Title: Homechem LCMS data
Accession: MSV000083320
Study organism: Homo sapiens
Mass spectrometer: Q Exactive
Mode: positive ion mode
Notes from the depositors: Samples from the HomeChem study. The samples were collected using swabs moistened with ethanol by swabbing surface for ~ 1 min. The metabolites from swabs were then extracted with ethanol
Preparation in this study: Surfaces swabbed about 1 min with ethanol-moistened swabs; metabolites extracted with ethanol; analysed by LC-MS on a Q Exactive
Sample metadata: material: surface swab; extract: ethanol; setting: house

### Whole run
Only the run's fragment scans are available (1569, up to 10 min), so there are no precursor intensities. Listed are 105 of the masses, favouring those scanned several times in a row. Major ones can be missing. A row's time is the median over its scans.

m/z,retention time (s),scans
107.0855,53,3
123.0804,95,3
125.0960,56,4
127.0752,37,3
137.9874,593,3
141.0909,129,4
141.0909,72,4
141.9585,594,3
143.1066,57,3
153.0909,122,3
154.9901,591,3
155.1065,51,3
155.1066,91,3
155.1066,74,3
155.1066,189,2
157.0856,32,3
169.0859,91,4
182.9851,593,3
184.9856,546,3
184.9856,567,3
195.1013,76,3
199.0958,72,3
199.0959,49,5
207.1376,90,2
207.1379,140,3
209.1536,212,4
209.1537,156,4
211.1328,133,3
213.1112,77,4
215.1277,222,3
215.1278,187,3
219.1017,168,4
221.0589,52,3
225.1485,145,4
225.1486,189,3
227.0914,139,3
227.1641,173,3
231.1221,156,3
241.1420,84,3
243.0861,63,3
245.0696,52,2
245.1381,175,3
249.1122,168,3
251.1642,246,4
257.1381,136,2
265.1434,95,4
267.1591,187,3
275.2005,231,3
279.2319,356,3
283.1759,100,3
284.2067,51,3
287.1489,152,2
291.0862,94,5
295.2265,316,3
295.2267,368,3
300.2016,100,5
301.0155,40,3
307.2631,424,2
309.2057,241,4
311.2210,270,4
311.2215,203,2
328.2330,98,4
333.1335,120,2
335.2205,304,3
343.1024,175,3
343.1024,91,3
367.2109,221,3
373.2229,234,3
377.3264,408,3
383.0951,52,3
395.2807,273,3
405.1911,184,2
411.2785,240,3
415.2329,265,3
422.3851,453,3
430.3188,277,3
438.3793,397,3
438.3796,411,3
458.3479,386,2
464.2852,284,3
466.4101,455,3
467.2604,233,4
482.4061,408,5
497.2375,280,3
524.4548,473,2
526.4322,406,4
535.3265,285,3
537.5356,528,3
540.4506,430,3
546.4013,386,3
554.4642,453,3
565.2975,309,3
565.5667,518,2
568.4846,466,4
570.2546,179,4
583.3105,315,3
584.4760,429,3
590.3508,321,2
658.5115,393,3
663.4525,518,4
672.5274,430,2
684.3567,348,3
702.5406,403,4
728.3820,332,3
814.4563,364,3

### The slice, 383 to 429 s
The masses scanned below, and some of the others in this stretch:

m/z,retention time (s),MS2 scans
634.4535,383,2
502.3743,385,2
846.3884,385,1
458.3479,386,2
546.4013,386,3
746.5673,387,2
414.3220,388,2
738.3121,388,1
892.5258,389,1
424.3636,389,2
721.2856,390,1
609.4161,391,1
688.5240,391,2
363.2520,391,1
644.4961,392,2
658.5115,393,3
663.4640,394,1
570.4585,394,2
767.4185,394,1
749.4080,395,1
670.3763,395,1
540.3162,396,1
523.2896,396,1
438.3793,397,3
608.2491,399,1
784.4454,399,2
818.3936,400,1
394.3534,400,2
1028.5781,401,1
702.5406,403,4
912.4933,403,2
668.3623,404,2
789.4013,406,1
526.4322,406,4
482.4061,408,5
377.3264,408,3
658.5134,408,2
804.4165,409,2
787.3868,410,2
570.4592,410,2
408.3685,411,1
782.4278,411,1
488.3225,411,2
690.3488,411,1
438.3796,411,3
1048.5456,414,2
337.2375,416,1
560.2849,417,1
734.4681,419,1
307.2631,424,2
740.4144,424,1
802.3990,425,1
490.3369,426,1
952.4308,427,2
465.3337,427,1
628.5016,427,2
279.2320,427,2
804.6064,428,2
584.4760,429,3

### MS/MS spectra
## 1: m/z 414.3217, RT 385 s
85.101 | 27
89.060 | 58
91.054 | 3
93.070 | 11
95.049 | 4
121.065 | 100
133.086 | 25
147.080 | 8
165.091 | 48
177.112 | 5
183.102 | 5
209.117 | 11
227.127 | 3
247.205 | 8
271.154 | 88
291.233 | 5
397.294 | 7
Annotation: Likely formula C23H40O5 ([M+NH4]+, ion C23H44NO5+). (p = 1.00).
Peak assignments:
  m/z 85.101 C6H13+
  m/z 93.070 C7H9+
  m/z 95.049 C6H7O+
  m/z 121.065 C8H9O+
  m/z 147.080 C10H11O+
  m/z 165.091 C10H13O2+
  m/z 183.102 C10H15O3+
  m/z 209.117 C12H17O3+
  m/z 271.154 C14H23O5+
  m/z 397.294 C23H41O5+ (NH3 lost)

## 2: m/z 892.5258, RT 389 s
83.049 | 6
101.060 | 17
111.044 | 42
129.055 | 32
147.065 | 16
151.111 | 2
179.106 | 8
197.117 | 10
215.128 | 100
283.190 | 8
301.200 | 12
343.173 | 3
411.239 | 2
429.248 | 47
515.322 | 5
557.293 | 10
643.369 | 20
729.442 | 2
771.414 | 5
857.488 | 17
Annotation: Best ion formula, uncertain: C44H78NO17+. (p = 0.60).
Peak assignments:
  m/z 83.049 C5H7O+
  m/z 101.060 C5H9O2+
  m/z 111.044 C6H7O2+
  m/z 129.055 C6H9O3+
  m/z 147.065 C6H11O4+
  m/z 179.106 C11H15O2+
  m/z 197.117 C11H17O3+
  m/z 215.128 C11H19O4+
  m/z 283.190 C16H27O4+
  m/z 429.248 C22H37O8+
  m/z 515.322 C27H47O9+
  m/z 643.369 C33H55O12+
  m/z 857.488 C44H73O16+ (H2O + NH3 lost)

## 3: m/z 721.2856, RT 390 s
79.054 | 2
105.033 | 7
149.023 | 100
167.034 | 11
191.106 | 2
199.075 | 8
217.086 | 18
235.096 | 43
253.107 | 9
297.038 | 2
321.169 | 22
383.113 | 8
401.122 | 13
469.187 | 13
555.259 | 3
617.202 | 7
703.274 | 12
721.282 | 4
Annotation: Mass differences fit H2O to 703.274. Ranked ion formulas (unconfirmed): C39H45O13+ 0.88. If right, neutral C39H44O13, [M+H]+. Assuming C39H45O13+: fragments: 703.274 C39H43O12+, 617.202 C34H33O11+, 469.187 C26H29O8+, 401.122 C21H21O8+, 383.113 C21H19O7+, 321.169 C18H25O5+, 253.107 C13H17O5+, 235.096 C13H15O4+, 217.086 C13H13O3+, 199.075 C13H11O2+, 167.034 C8H7O4+, 149.023 C8H5O3+, 105.033 C7H5O+.

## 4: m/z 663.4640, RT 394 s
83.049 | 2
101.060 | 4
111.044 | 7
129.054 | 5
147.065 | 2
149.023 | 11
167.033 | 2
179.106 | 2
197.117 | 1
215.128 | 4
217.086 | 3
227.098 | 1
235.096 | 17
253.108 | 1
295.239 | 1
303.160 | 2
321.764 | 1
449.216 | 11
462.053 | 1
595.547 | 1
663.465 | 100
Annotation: Best ion formula, uncertain: C33H68NaO11+. Another ion of the same compound would help confirm this. (p = 0.68).
Peak assignments:
  m/z 83.049 C5H7O+
  m/z 101.060 C5H9O2+
  m/z 111.044 C6H7O2+
  m/z 129.054 C6H9O3+
  m/z 147.065 C6H11O4+
  m/z 149.023 C8H5O3+
  m/z 167.033 C8H7O4+
  m/z 179.106 C11H15O2+
  m/z 197.117 C11H17O3+
  m/z 215.128 C11H19O4+
  m/z 217.086 C13H13O3+
  m/z 235.096 C13H15O4+
  m/z 253.108 C13H17O5+
  m/z 303.160 C18H23O4+
  m/z 663.465 C33H68NaO11+ (precursor)

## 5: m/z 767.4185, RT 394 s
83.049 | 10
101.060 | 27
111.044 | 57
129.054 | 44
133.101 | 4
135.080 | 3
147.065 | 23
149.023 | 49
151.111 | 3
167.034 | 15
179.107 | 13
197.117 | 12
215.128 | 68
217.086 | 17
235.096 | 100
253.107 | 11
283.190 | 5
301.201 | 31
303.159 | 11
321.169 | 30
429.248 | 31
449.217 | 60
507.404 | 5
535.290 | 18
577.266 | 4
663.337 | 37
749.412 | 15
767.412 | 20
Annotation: Small ions: 147.065 C6H11O4+, 129.054 C6H9O3+, 111.044 C6H7O2+, 101.060 C5H9O2+, 83.049 C5H7O+.

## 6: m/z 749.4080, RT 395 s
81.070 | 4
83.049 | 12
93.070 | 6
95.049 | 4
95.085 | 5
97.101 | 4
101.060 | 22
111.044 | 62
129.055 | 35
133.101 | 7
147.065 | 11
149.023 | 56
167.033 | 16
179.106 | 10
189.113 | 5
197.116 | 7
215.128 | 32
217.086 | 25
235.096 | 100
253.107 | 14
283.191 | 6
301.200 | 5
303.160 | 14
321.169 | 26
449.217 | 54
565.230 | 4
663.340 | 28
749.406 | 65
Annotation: Small ions: 147.065 C6H11O4+, 133.101 C10H13+, 129.055 C6H9O3+, 111.044 C6H7O2+, 101.060 C5H9O2+, 95.085 C7H11+, 93.070 C7H9+, 83.049 C5H7O+.

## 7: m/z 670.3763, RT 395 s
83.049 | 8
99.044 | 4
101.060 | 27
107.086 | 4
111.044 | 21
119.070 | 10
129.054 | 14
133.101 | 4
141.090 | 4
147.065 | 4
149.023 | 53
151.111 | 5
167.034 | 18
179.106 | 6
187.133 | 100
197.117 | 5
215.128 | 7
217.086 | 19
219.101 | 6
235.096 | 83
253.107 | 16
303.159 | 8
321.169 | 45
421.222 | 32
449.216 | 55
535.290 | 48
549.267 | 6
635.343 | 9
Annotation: Small ions: 129.054 C6H9O3+, 119.070 C5H11O3+, 111.044 C6H7O2+, 101.060 C5H9O2+, 83.049 C5H7O+.

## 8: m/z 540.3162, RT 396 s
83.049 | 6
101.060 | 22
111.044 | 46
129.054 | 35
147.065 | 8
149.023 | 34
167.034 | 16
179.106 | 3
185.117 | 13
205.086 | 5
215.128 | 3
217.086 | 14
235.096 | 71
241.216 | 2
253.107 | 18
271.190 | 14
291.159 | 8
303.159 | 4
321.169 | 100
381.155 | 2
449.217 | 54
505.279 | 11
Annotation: Best ion formula, uncertain: C28H46NO9+. (p = 0.78).
Peak assignments:
  m/z 83.049 C5H7O+
  m/z 101.060 C5H9O2+
  m/z 111.044 C6H7O2+
  m/z 129.054 C6H9O3+
  m/z 147.065 C6H11O4+
  m/z 149.023 C8H5O3+
  m/z 167.034 C8H7O4+
  m/z 185.117 C10H17O3+
  m/z 205.086 C12H13O3+
  m/z 217.086 C13H13O3+
  m/z 235.096 C13H15O4+
  m/z 253.107 C13H17O5+
  m/z 271.190 C15H27O4+
  m/z 291.159 C17H23O4+
  m/z 303.159 C18H23O4+
  m/z 321.169 C18H25O5+
  m/z 505.279 C28H41O8+ (H2O + NH3 lost)

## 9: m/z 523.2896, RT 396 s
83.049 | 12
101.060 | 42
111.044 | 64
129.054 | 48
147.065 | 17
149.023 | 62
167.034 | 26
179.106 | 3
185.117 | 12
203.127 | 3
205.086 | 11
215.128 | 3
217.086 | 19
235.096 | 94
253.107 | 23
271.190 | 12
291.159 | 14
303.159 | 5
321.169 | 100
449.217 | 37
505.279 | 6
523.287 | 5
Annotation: Best ion formula, uncertain: C28H43O9+. (p = 0.78).
Peak assignments:
  m/z 83.049 C5H7O+
  m/z 101.060 C5H9O2+
  m/z 111.044 C6H7O2+
  m/z 129.054 C6H9O3+
  m/z 147.065 C6H11O4+
  m/z 149.023 C8H5O3+
  m/z 167.034 C8H7O4+
  m/z 185.117 C10H17O3+
  m/z 205.086 C12H13O3+
  m/z 217.086 C13H13O3+
  m/z 235.096 C13H15O4+
  m/z 253.107 C13H17O5+
  m/z 271.190 C15H27O4+
  m/z 291.159 C17H23O4+
  m/z 303.159 C18H23O4+
  m/z 321.169 C18H25O5+
  m/z 449.217 C24H33O8+ (C4H10O lost)
  m/z 505.279 C28H41O8+ (H2O lost)
  m/z 523.287 C28H43O9+ (precursor)

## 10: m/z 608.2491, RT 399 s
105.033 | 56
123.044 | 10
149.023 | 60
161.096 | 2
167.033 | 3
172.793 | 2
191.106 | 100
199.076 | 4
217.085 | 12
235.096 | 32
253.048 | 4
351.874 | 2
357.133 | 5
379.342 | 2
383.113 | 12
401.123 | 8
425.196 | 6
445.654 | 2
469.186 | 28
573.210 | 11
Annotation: Ranked ion formulas (unconfirmed): C33H38NO10+ 0.59. Assuming C33H38NO10+: peaks explained: 573.210 C33H33O9+, 469.186 C26H29O8+, 425.196 C25H29O6+, 401.123 C21H21O8+, 383.113 C21H19O7+, 357.133 C20H21O6+, 235.096 C13H15O4+, 217.085 C13H13O3+, 191.106 C12H15O2+, 149.023 C8H5O3+, 123.044 C7H7O2+, 105.033 C7H5O+.

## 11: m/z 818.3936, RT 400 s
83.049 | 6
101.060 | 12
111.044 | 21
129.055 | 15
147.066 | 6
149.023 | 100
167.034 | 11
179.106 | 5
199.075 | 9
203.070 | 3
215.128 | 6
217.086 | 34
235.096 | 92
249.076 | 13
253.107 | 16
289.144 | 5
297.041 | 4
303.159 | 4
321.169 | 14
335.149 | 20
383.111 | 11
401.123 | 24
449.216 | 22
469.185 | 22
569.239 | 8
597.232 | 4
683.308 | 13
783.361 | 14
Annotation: Small ions: 147.066 C6H11O4+, 129.055 C6H9O3+, 111.044 C6H7O2+, 101.060 C5H9O2+, 83.049 C5H7O+.

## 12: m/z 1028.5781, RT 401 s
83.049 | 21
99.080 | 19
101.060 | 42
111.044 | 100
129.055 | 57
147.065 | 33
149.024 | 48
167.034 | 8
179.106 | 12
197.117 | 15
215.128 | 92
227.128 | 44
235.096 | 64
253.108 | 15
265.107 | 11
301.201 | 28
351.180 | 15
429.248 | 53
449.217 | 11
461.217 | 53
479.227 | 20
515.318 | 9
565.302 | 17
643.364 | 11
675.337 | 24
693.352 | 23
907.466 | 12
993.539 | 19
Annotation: Best ion formula, uncertain: C52H86NO19+. (p = 0.77).
Peak assignments:
  m/z 83.049 C5H7O+
  m/z 99.080 C6H11O+
  m/z 101.060 C5H9O2+
  m/z 111.044 C6H7O2+
  m/z 129.055 C6H9O3+
  m/z 147.065 C6H11O4+
  m/z 149.024 C8H5O3+
  m/z 167.034 C8H7O4+
  m/z 179.106 C11H15O2+
  m/z 197.117 C11H17O3+
  m/z 215.128 C11H19O4+
  m/z 227.128 C12H19O4+
  m/z 235.096 C13H15O4+
  m/z 265.107 C14H17O5+
  m/z 301.201 C16H29O5+
  m/z 351.180 C19H27O6+
  m/z 429.248 C22H37O8+
  m/z 449.217 C24H33O8+
  m/z 461.217 C25H33O8+
  m/z 479.227 C25H35O9+
  m/z 675.337 C36H51O12+
  m/z 693.352 C29H57O18+
  m/z 993.539 C52H81O18+ (H2O + NH3 lost)

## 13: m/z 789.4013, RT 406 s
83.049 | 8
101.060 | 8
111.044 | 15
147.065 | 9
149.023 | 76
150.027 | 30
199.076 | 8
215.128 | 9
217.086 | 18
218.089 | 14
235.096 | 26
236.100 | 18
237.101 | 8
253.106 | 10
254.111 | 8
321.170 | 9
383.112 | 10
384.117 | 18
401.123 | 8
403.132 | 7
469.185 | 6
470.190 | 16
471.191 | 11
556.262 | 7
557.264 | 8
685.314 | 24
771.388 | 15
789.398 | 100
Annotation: Small ions: 147.065 C6H11O4+, 111.044 C6H7O2+, 101.060 C5H9O2+, 83.049 C5H7O+.

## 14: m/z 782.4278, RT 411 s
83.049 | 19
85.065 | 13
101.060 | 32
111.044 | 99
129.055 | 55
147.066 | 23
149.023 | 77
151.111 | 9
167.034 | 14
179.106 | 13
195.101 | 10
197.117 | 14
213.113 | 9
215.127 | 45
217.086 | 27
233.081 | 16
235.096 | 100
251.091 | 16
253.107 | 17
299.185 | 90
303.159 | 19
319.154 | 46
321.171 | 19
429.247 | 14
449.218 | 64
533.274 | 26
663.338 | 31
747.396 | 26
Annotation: Small ions: 151.111 C10H15O+, 147.066 C6H11O4+, 129.055 C6H9O3+, 111.044 C6H7O2+, 101.060 C5H9O2+, 85.065 C5H9O+, 83.049 C5H7O+.

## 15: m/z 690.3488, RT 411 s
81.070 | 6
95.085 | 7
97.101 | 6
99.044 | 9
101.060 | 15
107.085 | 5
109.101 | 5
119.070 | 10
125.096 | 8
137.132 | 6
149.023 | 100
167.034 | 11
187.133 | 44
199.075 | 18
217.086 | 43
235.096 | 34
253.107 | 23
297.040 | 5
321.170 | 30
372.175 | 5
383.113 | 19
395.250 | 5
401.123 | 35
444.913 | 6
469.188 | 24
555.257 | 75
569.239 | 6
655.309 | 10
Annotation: Ranked ion formulas (unconfirmed): C36H52NO12+ 0.60. Assuming C36H52NO12+: fragments: 555.257 C31H39O9+, 401.123 C21H21O8+, 383.113 C21H19O7+, 372.175 C28H22N+, 321.170 C18H25O5+, 297.040 C16H9O6+, 253.107 C13H17O5+, 235.096 C13H15O4+, 217.086 C13H13O3+, 199.075 C13H11O2+, 187.133 C10H19O3+, 167.034 C8H7O4+, 149.023 C8H5O3+, 137.132 C10H17+, 125.096 C8H13O+, 119.070 C5H11O3+, 109.101 C8H13+, 107.085 C8H11+, 101.060 C5H9O2+, 99.044 C5H7O2+, 97.101 C7H13+, 95.085 C7H11+, 81.070 C6H9+.

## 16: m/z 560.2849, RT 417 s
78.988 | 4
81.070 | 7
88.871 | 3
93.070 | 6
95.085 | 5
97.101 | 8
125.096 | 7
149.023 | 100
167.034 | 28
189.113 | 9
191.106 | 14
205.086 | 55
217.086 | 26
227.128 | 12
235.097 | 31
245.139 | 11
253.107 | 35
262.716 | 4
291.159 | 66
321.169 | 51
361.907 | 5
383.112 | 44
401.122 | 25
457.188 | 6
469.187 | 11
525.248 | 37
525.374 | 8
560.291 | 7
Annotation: Best ion formula, uncertain: C30H42NO9+. (p = 0.61).
Peak assignments:
  m/z 81.070 C6H9+
  m/z 93.070 C7H9+
  m/z 95.085 C7H11+
  m/z 97.101 C7H13+
  m/z 125.096 C8H13O+
  m/z 149.023 C8H5O3+
  m/z 167.034 C8H7O4+
  m/z 189.113 C9H17O4+
  m/z 191.106 C12H15O2+
  m/z 205.086 C12H13O3+
  m/z 217.086 C13H13O3+
  m/z 227.128 C12H19O4+
  m/z 235.097 C13H15O4+
  m/z 245.139 C12H21O5+
  m/z 253.107 C13H17O5+
  m/z 291.159 C17H23O4+
  m/z 321.169 C18H25O5+
  m/z 401.122 C21H21O8+
  m/z 525.248 C30H37O8+ (H2O + NH3 lost)
  m/z 560.291 C30H42NO9+ (precursor)

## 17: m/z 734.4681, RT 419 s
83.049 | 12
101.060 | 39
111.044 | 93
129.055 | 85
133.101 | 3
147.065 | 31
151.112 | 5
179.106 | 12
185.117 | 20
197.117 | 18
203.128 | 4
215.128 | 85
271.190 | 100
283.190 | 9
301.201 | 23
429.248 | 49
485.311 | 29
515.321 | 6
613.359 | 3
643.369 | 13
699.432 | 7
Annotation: Likely formula C37H64O13 ([M+NH4]+, ion C37H68NO13+). (p = 0.99).
Peak assignments:
  m/z 83.049 C5H7O+
  m/z 101.060 C5H9O2+
  m/z 111.044 C6H7O2+
  m/z 129.055 C6H9O3+
  m/z 147.065 C6H11O4+
  m/z 151.112 C10H15O+
  m/z 179.106 C11H15O2+
  m/z 185.117 C10H17O3+
  m/z 197.117 C11H17O3+
  m/z 203.128 C10H19O4+
  m/z 215.128 C11H19O4+
  m/z 271.190 C15H27O4+
  m/z 283.190 C16H27O4+
  m/z 301.201 C16H29O5+
  m/z 429.248 C22H37O8+
  m/z 485.311 C26H45O8+
  m/z 515.321 C27H47O9+
  m/z 699.432 C37H63O12+ (H2O + NH3 lost)

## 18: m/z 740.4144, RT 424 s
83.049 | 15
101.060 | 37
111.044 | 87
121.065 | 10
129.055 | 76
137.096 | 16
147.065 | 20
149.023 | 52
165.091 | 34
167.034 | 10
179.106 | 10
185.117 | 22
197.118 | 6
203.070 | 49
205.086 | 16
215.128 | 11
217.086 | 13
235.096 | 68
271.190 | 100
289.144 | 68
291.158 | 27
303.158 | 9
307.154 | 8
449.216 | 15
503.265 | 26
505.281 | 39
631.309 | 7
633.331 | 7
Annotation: Small ions: 165.091 C10H13O2+, 147.065 C6H11O4+, 137.096 C9H13O+, 129.055 C6H9O3+, 121.065 C8H9O+, 111.044 C6H7O2+, 101.060 C5H9O2+, 83.049 C5H7O+. Ranked ion formulas (unconfirmed): C38H63NO11P+ 0.14.

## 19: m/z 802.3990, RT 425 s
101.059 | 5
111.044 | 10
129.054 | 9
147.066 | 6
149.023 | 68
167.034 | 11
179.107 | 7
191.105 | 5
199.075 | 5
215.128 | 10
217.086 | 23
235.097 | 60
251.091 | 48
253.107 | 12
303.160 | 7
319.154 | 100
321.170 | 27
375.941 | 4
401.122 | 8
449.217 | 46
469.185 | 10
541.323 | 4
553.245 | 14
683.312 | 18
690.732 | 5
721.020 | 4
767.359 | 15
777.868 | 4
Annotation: Small ions: 147.066 C7H7N4+, 129.054 C6H9O3+, 111.044 C6H7O2+.

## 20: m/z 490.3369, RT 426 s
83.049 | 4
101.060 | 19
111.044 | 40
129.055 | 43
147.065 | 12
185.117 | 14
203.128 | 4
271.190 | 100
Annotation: Ranked ion formulas (unconfirmed): C25H48NO8+ 0.82. Assuming C25H48NO8+: peaks explained: 271.190 C15H27O4+, 185.117 C10H17O3+, 147.065 C6H11O4+, 129.055 C6H9O3+, 111.044 C6H7O2+, 101.060 C5H9O2+.

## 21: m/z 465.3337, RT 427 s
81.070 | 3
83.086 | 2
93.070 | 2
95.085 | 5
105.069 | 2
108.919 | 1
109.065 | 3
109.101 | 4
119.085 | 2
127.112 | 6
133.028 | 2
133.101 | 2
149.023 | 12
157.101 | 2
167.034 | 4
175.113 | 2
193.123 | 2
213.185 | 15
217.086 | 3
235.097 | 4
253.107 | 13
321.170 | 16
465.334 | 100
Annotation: Best ion formula, uncertain: C29H46NaO3+. Another ion of the same compound would help confirm this. (p = 0.86).
Peak assignments:
  m/z 81.070 C6H9+
  m/z 83.086 C6H11+
  m/z 93.070 C7H9+
  m/z 95.085 C7H11+
  m/z 105.069 C8H9+
  m/z 109.065 C7H9O+
  m/z 109.101 C8H13+
  m/z 119.085 C9H11+
  m/z 127.112 C8H15O+
  m/z 133.028 C8H5O2+
  m/z 133.101 C10H13+
  m/z 149.023 C8H5O3+
  m/z 157.101 C12H13+
  m/z 175.113 C12H15O+
  m/z 193.123 C12H17O2+
  m/z 213.185 C13H25O2+
  m/z 217.086 C13H13O3+
  m/z 465.334 C29H46NaO3+ (precursor)

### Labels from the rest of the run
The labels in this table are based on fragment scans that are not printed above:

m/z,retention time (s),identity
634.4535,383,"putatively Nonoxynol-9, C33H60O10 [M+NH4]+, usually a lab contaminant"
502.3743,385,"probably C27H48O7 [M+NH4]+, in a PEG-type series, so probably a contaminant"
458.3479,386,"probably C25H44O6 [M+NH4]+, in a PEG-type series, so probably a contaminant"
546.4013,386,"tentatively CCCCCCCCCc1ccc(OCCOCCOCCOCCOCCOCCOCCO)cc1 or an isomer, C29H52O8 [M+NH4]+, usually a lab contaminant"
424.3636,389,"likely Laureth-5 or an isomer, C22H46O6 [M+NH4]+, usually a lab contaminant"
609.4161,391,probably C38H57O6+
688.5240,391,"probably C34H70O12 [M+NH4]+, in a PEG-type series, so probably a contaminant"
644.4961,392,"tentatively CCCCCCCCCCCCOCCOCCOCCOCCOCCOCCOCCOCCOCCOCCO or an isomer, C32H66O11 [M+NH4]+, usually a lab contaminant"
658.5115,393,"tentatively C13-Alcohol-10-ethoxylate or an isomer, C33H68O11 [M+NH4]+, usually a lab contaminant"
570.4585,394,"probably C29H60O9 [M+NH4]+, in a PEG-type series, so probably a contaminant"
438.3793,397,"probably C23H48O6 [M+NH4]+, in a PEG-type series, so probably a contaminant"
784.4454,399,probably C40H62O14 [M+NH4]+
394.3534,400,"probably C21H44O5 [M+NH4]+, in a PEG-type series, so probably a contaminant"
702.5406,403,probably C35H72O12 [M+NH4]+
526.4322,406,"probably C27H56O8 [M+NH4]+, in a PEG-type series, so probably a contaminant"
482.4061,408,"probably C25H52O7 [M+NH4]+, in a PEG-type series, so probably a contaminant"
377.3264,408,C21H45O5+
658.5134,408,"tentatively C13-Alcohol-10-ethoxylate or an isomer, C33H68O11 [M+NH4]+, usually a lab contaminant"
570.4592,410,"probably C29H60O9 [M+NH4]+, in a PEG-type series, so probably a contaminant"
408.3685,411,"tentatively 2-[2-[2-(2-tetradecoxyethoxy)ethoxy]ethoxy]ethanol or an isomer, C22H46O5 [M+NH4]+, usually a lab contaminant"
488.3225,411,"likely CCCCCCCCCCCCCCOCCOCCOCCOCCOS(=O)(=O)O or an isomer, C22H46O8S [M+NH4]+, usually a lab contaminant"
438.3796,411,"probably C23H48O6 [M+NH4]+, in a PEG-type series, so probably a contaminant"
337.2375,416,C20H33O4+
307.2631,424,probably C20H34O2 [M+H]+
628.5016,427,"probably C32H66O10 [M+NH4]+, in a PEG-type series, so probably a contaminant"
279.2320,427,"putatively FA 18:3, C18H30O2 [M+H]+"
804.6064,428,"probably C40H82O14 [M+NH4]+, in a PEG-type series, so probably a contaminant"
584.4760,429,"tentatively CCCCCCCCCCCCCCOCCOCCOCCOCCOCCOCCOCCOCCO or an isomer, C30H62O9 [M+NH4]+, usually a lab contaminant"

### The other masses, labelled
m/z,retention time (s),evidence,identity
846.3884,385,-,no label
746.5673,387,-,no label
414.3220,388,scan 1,"probably C23H40O5 [M+NH4]+, in a PEG-type series, so probably a contaminant"
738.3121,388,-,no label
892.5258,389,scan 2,tentatively C44H78NO17+
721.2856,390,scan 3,no label
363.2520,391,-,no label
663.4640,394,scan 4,tentatively C33H68NaO11+
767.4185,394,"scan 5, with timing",probably [M+H]+ of the molecule that gives 784.4454 (C40H62O14)
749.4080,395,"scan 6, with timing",probably [M+H-H2O]+ of the molecule that gives 784.4454 (C40H62O14)
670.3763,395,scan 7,no label
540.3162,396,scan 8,tentatively C28H46NO9+
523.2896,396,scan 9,tentatively C28H43O9+
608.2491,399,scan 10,no label
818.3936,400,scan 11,no label
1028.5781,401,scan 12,tentatively C52H86NO19+
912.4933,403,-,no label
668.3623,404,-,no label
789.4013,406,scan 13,no label
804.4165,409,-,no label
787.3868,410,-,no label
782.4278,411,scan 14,no label
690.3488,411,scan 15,no label
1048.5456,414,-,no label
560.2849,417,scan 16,tentatively C30H42NO9+
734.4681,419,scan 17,probably C37H64O13 [M+NH4]+
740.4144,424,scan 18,no label
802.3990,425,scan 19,no label
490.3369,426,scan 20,no label
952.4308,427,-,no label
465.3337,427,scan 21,tentatively C29H46NaO3+

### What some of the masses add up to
- At 399 s, 3 masses probably come from one molecule, C40H62O14: 784.4454 [M+NH4]+, 767.4185 [M+H]+ and 749.4080 [M+H-H2O]+.